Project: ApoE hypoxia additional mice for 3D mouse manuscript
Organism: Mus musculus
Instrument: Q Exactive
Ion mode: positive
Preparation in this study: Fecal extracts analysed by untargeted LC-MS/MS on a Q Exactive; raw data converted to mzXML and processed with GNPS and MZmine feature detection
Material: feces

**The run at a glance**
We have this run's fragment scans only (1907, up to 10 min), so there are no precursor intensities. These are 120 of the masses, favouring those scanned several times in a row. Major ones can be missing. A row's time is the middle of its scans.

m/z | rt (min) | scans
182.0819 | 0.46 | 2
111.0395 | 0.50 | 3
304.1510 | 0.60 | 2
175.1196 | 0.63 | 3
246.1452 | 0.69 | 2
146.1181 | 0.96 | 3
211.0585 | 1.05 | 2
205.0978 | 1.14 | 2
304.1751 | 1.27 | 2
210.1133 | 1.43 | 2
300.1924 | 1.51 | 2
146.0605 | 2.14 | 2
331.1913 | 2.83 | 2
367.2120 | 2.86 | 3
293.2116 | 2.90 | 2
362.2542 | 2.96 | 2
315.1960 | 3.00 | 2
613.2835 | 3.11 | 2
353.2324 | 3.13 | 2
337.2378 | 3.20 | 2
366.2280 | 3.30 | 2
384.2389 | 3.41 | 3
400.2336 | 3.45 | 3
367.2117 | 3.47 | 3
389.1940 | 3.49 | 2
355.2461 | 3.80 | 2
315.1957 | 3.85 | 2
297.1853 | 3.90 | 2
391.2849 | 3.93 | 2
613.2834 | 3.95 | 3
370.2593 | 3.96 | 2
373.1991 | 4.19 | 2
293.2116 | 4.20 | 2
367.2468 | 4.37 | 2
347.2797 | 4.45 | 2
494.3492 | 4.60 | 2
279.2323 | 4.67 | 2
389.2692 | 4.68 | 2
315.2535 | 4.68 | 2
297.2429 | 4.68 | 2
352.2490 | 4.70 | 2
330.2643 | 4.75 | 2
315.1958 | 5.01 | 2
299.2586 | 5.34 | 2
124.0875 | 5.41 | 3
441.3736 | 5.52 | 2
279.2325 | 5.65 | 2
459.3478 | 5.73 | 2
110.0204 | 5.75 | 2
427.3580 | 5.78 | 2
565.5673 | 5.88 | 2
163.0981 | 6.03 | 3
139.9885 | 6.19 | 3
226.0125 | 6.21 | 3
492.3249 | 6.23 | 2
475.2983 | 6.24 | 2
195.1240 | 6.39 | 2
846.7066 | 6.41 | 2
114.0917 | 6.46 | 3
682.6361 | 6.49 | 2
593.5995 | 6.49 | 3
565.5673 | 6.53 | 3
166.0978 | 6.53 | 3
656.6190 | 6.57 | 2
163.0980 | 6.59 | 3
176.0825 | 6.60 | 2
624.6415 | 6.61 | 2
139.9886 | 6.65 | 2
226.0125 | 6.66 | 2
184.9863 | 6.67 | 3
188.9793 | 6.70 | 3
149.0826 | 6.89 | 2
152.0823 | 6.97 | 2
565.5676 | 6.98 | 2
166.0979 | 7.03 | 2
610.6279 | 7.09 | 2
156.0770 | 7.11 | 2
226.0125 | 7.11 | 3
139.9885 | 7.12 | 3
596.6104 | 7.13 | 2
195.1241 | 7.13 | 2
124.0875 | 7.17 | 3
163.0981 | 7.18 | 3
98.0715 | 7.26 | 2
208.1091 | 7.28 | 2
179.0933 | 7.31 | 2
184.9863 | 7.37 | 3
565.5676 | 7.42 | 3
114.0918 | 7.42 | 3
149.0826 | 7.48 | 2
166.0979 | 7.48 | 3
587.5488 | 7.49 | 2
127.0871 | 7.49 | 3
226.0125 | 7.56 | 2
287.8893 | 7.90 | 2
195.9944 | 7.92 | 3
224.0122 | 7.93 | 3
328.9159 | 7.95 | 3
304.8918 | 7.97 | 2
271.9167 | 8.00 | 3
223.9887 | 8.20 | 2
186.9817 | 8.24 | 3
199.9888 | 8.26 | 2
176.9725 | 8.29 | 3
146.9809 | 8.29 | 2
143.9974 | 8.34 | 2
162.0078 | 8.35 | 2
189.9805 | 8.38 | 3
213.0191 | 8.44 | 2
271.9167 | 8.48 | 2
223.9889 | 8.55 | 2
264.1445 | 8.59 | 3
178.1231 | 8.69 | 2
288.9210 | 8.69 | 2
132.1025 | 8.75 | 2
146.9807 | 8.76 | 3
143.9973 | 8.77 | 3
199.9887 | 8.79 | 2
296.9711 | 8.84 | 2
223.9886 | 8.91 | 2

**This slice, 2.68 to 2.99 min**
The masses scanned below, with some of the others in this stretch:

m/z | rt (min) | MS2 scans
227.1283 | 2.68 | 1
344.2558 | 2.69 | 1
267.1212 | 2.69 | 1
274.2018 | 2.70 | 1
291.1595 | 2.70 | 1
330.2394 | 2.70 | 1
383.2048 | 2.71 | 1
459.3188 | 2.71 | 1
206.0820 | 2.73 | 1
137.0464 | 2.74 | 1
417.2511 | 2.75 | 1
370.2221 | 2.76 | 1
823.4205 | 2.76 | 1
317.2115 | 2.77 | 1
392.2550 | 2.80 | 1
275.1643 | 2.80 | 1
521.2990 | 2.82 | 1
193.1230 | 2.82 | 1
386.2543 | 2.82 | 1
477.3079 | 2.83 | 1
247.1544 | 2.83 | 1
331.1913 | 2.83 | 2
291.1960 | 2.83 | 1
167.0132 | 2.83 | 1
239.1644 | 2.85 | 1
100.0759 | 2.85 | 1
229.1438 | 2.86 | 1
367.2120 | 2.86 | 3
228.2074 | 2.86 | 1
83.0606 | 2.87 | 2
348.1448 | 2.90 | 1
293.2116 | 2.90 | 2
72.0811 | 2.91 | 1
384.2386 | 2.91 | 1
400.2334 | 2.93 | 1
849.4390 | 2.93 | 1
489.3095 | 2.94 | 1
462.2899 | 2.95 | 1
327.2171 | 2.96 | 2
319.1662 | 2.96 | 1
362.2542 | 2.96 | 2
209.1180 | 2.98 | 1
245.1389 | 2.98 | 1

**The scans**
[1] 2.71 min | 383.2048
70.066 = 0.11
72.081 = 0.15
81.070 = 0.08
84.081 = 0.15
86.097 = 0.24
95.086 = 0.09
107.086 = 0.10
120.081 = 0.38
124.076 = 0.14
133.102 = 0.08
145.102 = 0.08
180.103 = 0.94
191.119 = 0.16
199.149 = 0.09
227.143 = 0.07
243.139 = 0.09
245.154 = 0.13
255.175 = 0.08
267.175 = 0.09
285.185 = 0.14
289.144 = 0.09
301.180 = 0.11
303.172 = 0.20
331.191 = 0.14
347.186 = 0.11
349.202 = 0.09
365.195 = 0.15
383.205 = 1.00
Neutral losses: H2O to 365.195. Small ions: 145.102 C11H13+, 133.102 C10H13+, 124.076 C7H10NO+, 120.081 C8H10N+, 107.086 C8H11+, 95.086 C7H11+, 86.097 C5H12N+, 84.081 C5H10N+, 81.070 C6H9+, 72.081 C4H10N+, 70.066 C4H8N+. Commonly read as 120.081 (phenylalanine immonium), 86.097 (leucine or isoleucine immonium), 84.081 (lysine or pipecolate immonium), though other structures fit. No confident formula. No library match.

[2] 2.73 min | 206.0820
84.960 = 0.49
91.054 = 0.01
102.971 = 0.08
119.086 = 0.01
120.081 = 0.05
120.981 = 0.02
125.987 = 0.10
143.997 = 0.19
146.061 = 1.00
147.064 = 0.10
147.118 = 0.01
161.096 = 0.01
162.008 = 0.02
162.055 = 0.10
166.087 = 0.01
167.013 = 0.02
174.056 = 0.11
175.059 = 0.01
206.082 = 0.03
Probably not a sample metabolite as such: calcium adduct ion, CaC5H16N3O3+. Confidence 0.82.

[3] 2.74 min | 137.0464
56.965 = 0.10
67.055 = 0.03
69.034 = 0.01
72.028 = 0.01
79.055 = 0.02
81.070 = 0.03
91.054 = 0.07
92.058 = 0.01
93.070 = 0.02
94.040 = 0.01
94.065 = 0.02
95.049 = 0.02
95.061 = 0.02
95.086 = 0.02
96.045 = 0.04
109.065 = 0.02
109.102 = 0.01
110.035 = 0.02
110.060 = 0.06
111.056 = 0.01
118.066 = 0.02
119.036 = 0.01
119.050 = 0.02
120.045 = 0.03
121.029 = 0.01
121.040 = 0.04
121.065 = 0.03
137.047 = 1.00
Tentative composition C5H5N4O+.

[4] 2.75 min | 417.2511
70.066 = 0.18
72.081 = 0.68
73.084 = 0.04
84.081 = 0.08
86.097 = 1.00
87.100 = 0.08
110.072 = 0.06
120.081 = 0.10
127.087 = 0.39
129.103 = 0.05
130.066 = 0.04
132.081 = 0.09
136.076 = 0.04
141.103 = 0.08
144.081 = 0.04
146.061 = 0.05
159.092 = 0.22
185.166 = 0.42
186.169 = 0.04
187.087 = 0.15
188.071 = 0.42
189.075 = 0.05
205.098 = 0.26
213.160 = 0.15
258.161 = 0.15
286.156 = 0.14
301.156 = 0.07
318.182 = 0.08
Tentatively CC(C)CC(NC(=O)C(N)C(C)C)C(=O)NC(Cc1c[nH]c2ccccc12)C(=O)O or a related isomer (C22H32N4O4, [M+H]+). Confidence 0.52.
Candidates for C22H32N4O4 [M+H]+, with the chance of each:
  14% CC(C)CC(NC(=O)C(N)C(C)C)C(=O)NC(Cc1c[nH]c2ccccc12)C(=O)O
  5% CCC(C)C(NC(=O)C(N)C(C)C)C(=O)NC(Cc1c[nH]c2ccccc12)C(=O)O
  81% something else
Peaks:
  70.066: C4H8N+
  72.081: C4H10N+
  84.081: C5H10N+
  86.097: C5H12N+
  110.072: C5H8N3+
  120.081: C8H10N+
  127.087: C6H11N2O+
  129.103: C6H13N2O+
  130.066: C9H8N+
  132.081: C9H10N+
  141.103: C7H13N2O+
  144.081: C10H10N+
  146.061: C9H8NO+
  159.092: C10H11N2+
  185.166: C10H21N2O+
  187.087: C11H11N2O+
  188.071: C11H10NO2+
  205.098: C11H13N2O2+
  213.160: C11H21N2O2+
  258.161: C15H20N3O+
  286.156: C16H20N3O2+
  301.156: C17H21N2O3+
  318.182: C17H24N3O3+

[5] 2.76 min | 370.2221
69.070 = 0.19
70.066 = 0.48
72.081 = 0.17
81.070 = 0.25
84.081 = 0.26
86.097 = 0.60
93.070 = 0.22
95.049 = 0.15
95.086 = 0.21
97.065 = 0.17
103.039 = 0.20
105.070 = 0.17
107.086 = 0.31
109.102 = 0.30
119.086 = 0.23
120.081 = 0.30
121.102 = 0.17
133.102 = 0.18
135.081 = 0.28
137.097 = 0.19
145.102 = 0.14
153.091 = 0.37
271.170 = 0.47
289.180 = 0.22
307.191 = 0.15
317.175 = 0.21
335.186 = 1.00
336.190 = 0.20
Neutral losses: H2O + NH3 to 335.186. Small ions: 145.102 C11H13+, 137.097 C9H13O+, 135.081 C9H11O+, 133.102 C10H13+, 120.081 C8H10N+, 119.086 C9H11+, 109.102 C8H13+, 107.086 C8H11+, 105.070 C8H9+, 103.039 C4H7O3+, 97.065 C6H9O+, 95.086 C7H11+, 95.049 C6H7O+, 93.070 C7H9+, 86.097 C5H12N+, 84.081 C5H10N+, 81.070 C6H9+, 72.081 C4H10N+, 70.066 C4H8N+, 69.070 C5H9+. Commonly read as 120.081 (phenylalanine immonium), 86.097 (leucine or isoleucine immonium), 84.081 (lysine or pipecolate immonium), though other structures fit. Ranked ion formulas (unconfirmed): C19H32NO6+, score 0.47. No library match.

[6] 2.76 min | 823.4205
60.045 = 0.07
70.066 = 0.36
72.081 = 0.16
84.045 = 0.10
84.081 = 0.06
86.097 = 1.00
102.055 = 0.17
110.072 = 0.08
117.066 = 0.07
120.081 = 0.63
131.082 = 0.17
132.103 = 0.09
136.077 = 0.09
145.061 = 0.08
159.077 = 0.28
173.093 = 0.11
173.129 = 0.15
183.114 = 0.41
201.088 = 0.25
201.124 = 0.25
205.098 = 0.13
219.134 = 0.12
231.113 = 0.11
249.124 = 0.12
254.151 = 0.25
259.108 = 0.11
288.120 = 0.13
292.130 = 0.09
Tentative composition C37H59N8O13+. Confidence 0.78.
Peaks:
  60.045: C2H6NO+
  70.066: C4H8N+
  72.081: C4H10N+
  84.045: C4H6NO+
  84.081: C5H10N+
  86.097: C5H12N+
  102.055: C4H8NO2+
  110.072: C5H8N3+
  117.066: C4H9N2O2+
  120.081: C8H10N+
  131.082: C5H11N2O2+
  132.103: C6H14NO2+
  136.077: C8H10NO+
  145.061: C5H9N2O3+
  159.077: C6H11N2O3+
  173.093: C7H13N2O3+
  173.129: C8H17N2O2+
  183.114: C9H15N2O2+
  201.088: C8H13N2O4+
  201.124: C9H17N2O3+
  205.098: C11H13N2O2+
  219.134: C9H19N2O4+
  231.113: C13H15N2O2+
  249.124: C13H17N2O3+
  254.151: C12H20N3O3+
  259.108: C14H15N2O3+
  288.120: C11H18N3O6+
  292.130: C14H18N3O4+

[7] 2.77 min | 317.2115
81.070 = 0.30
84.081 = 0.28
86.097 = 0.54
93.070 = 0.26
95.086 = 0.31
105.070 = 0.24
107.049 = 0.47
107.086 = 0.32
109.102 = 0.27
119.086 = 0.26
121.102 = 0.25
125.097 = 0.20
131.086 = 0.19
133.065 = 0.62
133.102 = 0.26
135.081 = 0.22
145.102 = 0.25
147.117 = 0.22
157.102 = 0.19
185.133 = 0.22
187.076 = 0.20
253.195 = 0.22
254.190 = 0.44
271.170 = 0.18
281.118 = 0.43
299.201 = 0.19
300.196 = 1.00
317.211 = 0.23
Neutral losses: H2O to 299.201, C2H6O to 271.170, CH2O2 + H2O to 253.195. Small ions: 157.102 C12H13+, 147.117 C11H15+, 145.102 C11H13+, 135.081 C9H11O+, 133.102 C10H13+, 131.086 C10H11+, 125.097 C8H13O+, 119.086 C9H11+, 109.102 C8H13+, 107.086 C8H11+, 107.049 C7H7O+, 105.070 C8H9+, 95.086 C7H11+, 93.070 C7H9+, 86.097 C5H12N+, 84.081 C5H10N+, 81.070 C6H9+. Commonly read as 86.097 (leucine or isoleucine immonium), 84.081 (lysine or pipecolate immonium), though other structures fit. No confident formula. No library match.

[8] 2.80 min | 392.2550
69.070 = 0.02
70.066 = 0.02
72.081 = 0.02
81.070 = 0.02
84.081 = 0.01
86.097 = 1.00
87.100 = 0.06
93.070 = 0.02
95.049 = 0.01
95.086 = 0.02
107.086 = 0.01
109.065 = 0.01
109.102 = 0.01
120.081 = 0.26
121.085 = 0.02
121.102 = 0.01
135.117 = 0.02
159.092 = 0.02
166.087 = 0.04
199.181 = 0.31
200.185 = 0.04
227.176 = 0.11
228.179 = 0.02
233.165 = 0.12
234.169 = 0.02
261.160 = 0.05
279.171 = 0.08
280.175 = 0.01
C21H34N3O4+; most likely C21H33N3O4 as [M+H]+. No structure assigned. Confidence 0.99.
Candidates for C21H33N3O4 [M+H]+, with the chance of each:
  14% Leu-Leu-Phe, CC(C)CC(N)C(=O)NC(CC(C)C)C(=O)NC(Cc1ccccc1)C(=O)O
  5% Ile-Leu-Phe, CCC(C)C(N)C(=O)NC(CC(C)C)C(=O)NC(Cc1ccccc1)C(=O)O
  4% Ile-Ile-Phe, CCC(C)C(N)C(=O)NC(C(=O)NC(Cc1ccccc1)C(=O)O)C(C)CC
  3% Leu-Ile-Phe, CCC(C)C(NC(=O)C(N)CC(C)C)C(=O)NC(Cc1ccccc1)C(=O)O
  74% something else
Peaks:
  86.097: C5H12N+
  120.081: C8H10N+
  199.181: C11H23N2O+
  227.176: C12H23N2O2+
  233.165: C14H21N2O+
  261.160: C15H21N2O2+
  279.171: C15H23N2O3+

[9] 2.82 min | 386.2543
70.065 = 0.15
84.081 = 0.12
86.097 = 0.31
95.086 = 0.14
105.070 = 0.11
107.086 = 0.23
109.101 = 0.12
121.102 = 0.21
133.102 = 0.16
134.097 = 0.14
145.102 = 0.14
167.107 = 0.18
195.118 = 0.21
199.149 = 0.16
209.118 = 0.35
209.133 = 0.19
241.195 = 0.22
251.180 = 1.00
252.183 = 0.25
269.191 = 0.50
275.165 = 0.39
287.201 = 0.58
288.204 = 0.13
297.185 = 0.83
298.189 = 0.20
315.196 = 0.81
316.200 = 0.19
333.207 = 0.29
Composition C20H36NO6+; not identified further. A better scan would help confirm this. Confidence 0.95.
Peaks:
  95.086: C7H11+
  105.070: C8H9+
  107.086: C8H11+
  109.101: C8H13+
  133.102: C10H13+
  145.102: C11H13+
  167.107: C10H15O2+
  195.118: C15H15+
  199.149: C15H19+
  209.118: C12H17O3+
  209.133: C16H17+
  241.195: C18H25+
  251.180: C19H23+
  269.191: C19H25O+
  275.165: C17H23O3+
  287.201: C19H27O2+
  297.185: C20H25O2+
  315.196: C20H27O3+
  333.207: C20H29O4+

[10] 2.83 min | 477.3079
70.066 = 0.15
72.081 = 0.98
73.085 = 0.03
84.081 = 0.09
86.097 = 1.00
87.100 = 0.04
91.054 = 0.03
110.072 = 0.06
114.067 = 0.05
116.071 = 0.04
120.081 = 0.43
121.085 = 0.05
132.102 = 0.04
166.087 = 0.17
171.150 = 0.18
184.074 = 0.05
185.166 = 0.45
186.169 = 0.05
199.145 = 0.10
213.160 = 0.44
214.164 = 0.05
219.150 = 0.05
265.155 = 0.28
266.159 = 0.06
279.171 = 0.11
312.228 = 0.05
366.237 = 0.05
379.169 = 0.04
C25H41N4O5+; most likely C25H40N4O5 as [M+H]+. No structure assigned. Confidence 0.97. Class: Polypeptides.
Candidates for C25H40N4O5 [M+H]+, with the chance of each:
  19% CCC(C)C(N)C(=O)NC(C(=O)NC(C(=O)NC(Cc1ccccc1)C(=O)O)C(C)C)C(C)C (in silico)
  3% CC(C)CC(N)C(=O)NC(C(=O)NC(C(=O)NC(Cc1ccccc1)C(=O)O)C(C)C)C(C)C (in silico)
  78% something else
Peaks:
  70.066: C4H8N+
  72.081: C4H10N+
  84.081: C5H10N+
  86.097: C5H12N+
  110.072: C5H8N3+
  114.067: C4H8N3O+
  116.071: C5H10NO2+
  120.081: C8H10N+
  132.102: C6H14NO2+
  166.087: C9H12NO2+
  171.150: C9H19N2O+
  185.166: C10H21N2O+
  199.145: C10H19N2O2+
  213.160: C11H21N2O2+
  219.150: C13H19N2O+
  265.155: C14H21N2O3+
  279.171: C15H23N2O3+
  312.228: C16H30N3O3+

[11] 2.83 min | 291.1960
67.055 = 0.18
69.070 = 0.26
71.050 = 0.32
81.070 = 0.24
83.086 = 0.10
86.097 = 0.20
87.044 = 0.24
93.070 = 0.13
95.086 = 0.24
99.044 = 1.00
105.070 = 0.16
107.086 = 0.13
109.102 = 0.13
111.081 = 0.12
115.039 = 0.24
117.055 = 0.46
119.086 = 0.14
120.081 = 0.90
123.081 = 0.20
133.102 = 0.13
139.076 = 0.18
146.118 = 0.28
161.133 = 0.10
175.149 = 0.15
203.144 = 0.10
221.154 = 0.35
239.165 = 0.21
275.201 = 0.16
Small ions: 161.133 C12H17+, 139.076 C8H11O2+, 133.102 C10H13+, 123.081 C8H11O+, 119.086 C9H11+, 117.055 C5H9O3+, 115.039 C5H7O3+, 111.081 C7H11O+, 109.102 C8H13+, 107.086 C8H11+, 105.070 C8H9+, 99.044 C5H7O2+, 95.086 C7H11+, 93.070 C7H9+, 87.044 C4H7O2+, 86.097 C5H12N+, 83.086 C6H11+, 81.070 C6H9+, 71.050 C4H7O+, 69.070 C5H9+, 67.055 C5H7+. Commonly read as 86.097 (leucine or isoleucine immonium), though other structures fit. No confident formula. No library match.

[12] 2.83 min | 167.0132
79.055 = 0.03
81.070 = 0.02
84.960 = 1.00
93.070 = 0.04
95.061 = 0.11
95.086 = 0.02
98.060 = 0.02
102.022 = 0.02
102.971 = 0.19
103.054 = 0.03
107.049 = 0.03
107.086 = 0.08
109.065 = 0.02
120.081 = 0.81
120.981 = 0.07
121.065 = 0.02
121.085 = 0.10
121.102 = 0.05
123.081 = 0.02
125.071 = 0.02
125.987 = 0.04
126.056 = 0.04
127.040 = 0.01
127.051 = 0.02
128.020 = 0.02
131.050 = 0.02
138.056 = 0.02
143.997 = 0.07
Probably not a sample metabolite as such: calcium adduct ion, CaC5H7N2O2+. A better scan would help confirm this. Confidence 0.84.

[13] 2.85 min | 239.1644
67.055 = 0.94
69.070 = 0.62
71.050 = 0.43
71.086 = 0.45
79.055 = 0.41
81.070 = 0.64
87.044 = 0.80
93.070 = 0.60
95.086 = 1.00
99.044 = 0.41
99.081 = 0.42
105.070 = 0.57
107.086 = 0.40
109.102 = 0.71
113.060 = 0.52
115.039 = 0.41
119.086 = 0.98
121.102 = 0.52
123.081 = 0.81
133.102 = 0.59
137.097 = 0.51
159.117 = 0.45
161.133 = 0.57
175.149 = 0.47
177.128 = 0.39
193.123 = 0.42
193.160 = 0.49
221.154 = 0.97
Composition C14H23O3+; not identified further. Confidence 1.00.
Peaks:
  67.055: C5H7+
  69.070: C5H9+
  71.050: C4H7O+
  71.086: C5H11+
  79.055: C6H7+
  81.070: C6H9+
  87.044: C4H7O2+
  93.070: C7H9+
  95.086: C7H11+
  99.044: C5H7O2+
  99.081: C6H11O+
  105.070: C8H9+
  107.086: C8H11+
  109.102: C8H13+
  113.060: C6H9O2+
  115.039: C5H7O3+
  119.086: C9H11+
  123.081: C8H11O+
  133.102: C10H13+
  137.097: C9H13O+
  159.117: C12H15+
  161.133: C12H17+
  175.149: C13H19+
  177.128: C12H17O+
  193.123: C12H17O2+
  193.160: C13H21O+
  221.154: C14H21O2+

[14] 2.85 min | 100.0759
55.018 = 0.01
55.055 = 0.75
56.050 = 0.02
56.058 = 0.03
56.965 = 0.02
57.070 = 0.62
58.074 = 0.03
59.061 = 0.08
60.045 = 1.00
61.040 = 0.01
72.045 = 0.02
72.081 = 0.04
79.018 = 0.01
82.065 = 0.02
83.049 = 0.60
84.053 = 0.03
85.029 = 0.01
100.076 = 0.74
Composition C5H10NO+; not identified further. Confidence 1.00.
Peaks:
  55.055: C4H7+
  57.070: C4H9+
  60.045: C2H6NO+
  72.081: C4H10N+
  83.049: C5H7O+
  100.076: precursor

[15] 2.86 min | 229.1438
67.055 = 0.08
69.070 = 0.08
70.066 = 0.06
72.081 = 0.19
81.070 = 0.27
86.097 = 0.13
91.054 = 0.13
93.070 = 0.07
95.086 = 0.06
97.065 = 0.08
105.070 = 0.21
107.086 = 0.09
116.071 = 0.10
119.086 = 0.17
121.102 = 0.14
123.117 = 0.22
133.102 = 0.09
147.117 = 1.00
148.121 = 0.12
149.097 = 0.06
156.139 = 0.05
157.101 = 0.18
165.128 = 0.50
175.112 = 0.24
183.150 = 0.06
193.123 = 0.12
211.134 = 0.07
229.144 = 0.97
Neutral losses: 2 H2O to 193.123, 3 H2O to 175.112, CH2O2 + H2O to 165.128. Small ions: 165.128 C11H17O+, 156.139 C9H18NO+, 123.117 C9H15+, 107.086 C8H11+, 97.065 C6H9O+, 95.086 C7H11+, 93.070 C7H9+, 86.097 C5H12N+, 81.070 C6H9+, 72.081 C4H10N+, 70.066 C4H8N+, 69.070 C5H9+, 67.055 C5H7+. No confident formula. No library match.

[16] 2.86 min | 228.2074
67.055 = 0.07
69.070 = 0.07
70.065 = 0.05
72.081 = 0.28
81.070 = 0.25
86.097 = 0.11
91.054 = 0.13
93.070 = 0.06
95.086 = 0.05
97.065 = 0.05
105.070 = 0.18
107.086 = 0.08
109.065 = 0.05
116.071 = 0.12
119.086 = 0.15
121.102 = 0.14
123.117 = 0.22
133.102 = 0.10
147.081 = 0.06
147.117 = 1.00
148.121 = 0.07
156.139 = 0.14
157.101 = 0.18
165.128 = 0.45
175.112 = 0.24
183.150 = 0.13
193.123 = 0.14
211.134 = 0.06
Tentative composition C12H26N3O+. The call may need more than this one scan. Some main peaks are unassigned, so the spectrum may be mixed.

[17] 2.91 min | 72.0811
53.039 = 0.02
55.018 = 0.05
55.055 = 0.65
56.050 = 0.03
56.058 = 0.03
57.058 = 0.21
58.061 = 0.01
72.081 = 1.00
Tentative composition C4H10N+. Confidence 0.87.
Peaks:
  55.055: C4H7+
  56.050: C3H6N+
  72.081: precursor

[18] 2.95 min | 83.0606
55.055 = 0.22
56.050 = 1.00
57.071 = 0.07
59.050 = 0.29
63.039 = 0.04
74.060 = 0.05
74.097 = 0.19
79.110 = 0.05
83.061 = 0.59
[M+H]+ of C4H6N2; best candidate, uncertain: Fomepizole, Cc1cn[nH]c1. Confidence 0.62. Class: Azoles.
Candidates for C4H6N2 [M+H]+, with the chance of each:
  62% Fomepizole, Cc1cn[nH]c1
  6% 4-methylimidazole, Cc1cnc[nH]1
  32% something else
Peaks:
  56.050: C3H6N+
  83.061: precursor

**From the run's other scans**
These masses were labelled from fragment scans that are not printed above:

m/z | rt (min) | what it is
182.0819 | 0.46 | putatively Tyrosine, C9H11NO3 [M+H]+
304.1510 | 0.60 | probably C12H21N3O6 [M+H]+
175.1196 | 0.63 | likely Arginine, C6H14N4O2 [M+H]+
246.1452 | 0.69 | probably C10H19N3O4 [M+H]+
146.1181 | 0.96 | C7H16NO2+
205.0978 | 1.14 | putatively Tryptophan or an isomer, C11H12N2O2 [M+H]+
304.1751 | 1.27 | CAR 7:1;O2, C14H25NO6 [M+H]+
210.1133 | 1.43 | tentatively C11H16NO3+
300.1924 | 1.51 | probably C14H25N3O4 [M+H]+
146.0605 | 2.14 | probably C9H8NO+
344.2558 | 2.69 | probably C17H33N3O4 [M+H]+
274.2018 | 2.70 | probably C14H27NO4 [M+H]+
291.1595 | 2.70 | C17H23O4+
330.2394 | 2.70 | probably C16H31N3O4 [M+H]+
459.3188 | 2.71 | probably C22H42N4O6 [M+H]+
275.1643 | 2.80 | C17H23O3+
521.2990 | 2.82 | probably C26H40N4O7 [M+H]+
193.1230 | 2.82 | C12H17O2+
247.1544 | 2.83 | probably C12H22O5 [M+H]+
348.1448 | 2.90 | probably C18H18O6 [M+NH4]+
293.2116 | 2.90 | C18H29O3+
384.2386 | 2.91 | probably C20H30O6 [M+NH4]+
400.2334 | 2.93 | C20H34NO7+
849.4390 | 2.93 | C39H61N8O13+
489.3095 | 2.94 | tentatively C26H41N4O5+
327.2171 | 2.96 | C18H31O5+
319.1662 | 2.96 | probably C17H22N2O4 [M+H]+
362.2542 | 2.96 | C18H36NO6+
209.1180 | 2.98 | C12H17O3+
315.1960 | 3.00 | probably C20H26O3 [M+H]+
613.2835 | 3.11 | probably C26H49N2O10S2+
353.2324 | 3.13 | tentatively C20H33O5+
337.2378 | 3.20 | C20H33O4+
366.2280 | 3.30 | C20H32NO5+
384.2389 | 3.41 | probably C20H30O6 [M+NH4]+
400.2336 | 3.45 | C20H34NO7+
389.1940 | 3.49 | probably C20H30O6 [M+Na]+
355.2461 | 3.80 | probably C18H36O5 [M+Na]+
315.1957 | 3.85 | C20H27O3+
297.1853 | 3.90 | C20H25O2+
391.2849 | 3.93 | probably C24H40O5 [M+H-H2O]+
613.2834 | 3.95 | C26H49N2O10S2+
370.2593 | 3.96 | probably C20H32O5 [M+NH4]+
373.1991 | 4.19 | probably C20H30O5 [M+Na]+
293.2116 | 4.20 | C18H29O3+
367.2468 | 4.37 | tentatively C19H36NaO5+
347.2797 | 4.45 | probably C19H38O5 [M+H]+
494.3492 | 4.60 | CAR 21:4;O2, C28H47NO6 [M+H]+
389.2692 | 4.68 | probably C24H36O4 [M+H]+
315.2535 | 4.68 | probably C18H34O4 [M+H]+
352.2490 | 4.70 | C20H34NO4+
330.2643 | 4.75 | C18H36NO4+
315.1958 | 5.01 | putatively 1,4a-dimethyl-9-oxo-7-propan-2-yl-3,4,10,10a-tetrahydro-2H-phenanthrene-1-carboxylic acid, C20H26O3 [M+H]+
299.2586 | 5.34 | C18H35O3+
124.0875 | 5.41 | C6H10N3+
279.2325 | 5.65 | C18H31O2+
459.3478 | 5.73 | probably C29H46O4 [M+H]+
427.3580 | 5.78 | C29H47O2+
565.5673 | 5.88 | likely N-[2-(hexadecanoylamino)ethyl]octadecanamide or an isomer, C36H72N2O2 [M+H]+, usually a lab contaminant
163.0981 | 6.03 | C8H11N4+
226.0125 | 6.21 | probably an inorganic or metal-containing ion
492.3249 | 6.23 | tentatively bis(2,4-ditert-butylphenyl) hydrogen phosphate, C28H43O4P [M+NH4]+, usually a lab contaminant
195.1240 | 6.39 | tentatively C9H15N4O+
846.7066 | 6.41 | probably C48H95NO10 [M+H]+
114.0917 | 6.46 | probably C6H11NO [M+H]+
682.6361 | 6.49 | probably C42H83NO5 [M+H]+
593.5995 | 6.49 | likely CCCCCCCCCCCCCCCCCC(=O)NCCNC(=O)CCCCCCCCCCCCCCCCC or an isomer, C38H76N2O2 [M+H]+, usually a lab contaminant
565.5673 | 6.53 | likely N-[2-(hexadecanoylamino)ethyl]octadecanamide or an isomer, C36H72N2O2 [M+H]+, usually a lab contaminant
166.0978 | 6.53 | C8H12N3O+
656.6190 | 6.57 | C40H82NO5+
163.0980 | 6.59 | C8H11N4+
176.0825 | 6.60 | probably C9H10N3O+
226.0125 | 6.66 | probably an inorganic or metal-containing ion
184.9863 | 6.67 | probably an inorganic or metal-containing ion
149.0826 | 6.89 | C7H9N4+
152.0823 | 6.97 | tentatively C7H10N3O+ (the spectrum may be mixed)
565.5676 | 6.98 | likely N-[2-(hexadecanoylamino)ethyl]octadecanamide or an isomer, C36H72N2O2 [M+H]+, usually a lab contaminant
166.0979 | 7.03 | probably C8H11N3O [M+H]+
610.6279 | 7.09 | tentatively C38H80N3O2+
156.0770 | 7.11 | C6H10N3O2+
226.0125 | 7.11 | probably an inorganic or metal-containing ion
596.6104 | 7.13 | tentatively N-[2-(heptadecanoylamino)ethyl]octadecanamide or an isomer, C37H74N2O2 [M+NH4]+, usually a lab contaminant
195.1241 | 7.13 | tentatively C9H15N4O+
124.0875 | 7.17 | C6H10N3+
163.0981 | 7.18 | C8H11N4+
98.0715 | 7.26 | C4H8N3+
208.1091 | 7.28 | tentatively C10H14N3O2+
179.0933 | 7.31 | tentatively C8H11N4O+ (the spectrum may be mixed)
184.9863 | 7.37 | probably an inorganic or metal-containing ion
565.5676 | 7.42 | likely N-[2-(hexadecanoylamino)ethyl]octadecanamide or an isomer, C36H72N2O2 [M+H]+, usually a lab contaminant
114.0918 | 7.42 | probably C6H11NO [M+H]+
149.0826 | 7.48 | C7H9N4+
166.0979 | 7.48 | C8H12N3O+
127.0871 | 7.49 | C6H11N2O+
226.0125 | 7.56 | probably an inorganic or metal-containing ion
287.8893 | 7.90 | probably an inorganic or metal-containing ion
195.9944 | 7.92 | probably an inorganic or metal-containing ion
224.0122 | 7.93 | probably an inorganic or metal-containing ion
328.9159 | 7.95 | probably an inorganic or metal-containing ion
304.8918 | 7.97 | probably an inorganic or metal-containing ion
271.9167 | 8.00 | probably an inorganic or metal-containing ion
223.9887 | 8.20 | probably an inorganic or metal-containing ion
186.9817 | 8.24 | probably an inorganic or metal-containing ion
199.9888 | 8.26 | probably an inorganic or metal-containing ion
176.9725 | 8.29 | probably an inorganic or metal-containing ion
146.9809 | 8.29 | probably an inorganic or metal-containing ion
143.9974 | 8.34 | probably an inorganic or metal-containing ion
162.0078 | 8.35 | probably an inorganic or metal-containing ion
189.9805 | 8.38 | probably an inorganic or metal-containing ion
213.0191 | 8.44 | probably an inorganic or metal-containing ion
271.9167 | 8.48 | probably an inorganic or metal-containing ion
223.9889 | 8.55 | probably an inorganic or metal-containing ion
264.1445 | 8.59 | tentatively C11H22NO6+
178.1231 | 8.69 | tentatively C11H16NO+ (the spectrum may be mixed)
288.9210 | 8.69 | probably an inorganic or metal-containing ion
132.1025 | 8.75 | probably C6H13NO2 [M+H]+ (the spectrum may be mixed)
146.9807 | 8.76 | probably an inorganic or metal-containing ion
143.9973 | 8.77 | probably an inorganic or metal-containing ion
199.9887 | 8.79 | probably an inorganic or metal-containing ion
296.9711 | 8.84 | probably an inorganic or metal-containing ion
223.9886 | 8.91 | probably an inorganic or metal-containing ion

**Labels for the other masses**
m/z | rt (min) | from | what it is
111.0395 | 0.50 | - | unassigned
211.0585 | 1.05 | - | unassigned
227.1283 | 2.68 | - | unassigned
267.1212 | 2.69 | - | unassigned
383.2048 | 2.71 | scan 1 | unassigned
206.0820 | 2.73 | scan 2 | probably a calcium adduct ion
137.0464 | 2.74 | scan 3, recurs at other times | tentatively C5H5N4O+ (perhaps background, or a peak's tail)
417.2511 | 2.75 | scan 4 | tentatively CC(C)CC(NC(=O)C(N)C(C)C)C(=O)NC(Cc1c[nH]c2ccccc12)C(=O)O or an isomer, C22H32N4O4 [M+H]+
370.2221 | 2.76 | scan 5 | unassigned
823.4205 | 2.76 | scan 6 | tentatively C37H59N8O13+
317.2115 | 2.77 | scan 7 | unassigned
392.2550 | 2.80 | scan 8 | probably C21H33N3O4 [M+H]+
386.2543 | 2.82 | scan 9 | probably C20H36NO6+
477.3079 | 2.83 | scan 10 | probably C25H40N4O5 [M+H]+
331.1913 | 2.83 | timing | probably [M+H-2H2O]+ of the molecule that gives 384.2386 (C20H30O6)
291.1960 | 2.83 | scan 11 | unassigned
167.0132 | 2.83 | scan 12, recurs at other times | probably a calcium adduct ion (perhaps background, or a peak's tail)
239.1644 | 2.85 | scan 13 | C14H23O3+
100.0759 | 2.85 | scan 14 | C5H10NO+
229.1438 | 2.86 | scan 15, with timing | probably [M+H-H2O]+ of the molecule that gives 247.1544 (C12H22O5)
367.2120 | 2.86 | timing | probably [M+H]+ of the molecule that gives 384.2386 (C20H30O6)
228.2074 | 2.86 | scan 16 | tentatively C12H26N3O+ (the spectrum may be mixed)
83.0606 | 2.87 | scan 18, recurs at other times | tentatively Fomepizole, C4H6N2 [M+H]+ (perhaps background, or a peak's tail)
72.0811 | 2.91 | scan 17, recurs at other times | tentatively C4H10N+ (perhaps background, or a peak's tail)
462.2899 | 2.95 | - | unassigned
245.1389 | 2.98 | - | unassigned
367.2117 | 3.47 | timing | probably [M+H]+ of the molecule that gives 384.2389 (C20H30O6)
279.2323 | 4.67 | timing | probably [M+H-2H2O]+ of the molecule that gives 315.2535 (C18H34O4)
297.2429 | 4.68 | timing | probably [M+H-H2O]+ of the molecule that gives 315.2535 (C18H34O4)
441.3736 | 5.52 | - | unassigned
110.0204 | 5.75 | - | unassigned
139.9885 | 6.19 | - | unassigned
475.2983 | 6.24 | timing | probably [M+H]+ of the molecule that gives 492.3249 (C28H43O4P), usually a lab contaminant
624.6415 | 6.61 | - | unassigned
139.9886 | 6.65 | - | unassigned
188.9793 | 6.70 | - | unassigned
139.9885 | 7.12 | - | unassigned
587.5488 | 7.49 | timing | probably [M+Na]+ of the molecule that gives 565.5676 (likely N-[2-(hexadecanoylamino)ethyl]octadecanamide or an isomer), usually a lab contaminant

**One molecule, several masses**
- At 2.83 min, 2 masses probably come from one molecule, C12H22O5: 247.1544 [M+H]+ and 229.1438 [M+H-H2O]+.
- At 2.91 min, 3 masses probably come from one molecule, C20H30O6: 384.2386 [M+NH4]+, 367.2120 [M+H]+ and 331.1913 [M+H-2H2O]+.
- At 3.41 min, 2 masses probably come from one molecule, C20H30O6: 384.2389 [M+NH4]+ and 367.2117 [M+H]+.
- At 4.68 min, 3 masses probably come from one molecule, C18H34O4: 315.2535 [M+H]+, 297.2429 [M+H-H2O]+ and 279.2323 [M+H-2H2O]+.
- At 6.23 min, 2 masses probably come from one molecule, tentatively bis(2,4-ditert-butylphenyl) hydrogen phosphate (C28H43O4P), usually a lab contaminant: 492.3249 [M+NH4]+ and 475.2983 [M+H]+.
- At 7.42 min, 2 masses probably come from one molecule, likely N-[2-(hexadecanoylamino)ethyl]octadecanamide or an isomer (C36H72N2O2), usually a lab contaminant: 565.5676 [M+H]+ and 587.5488 [M+Na]+.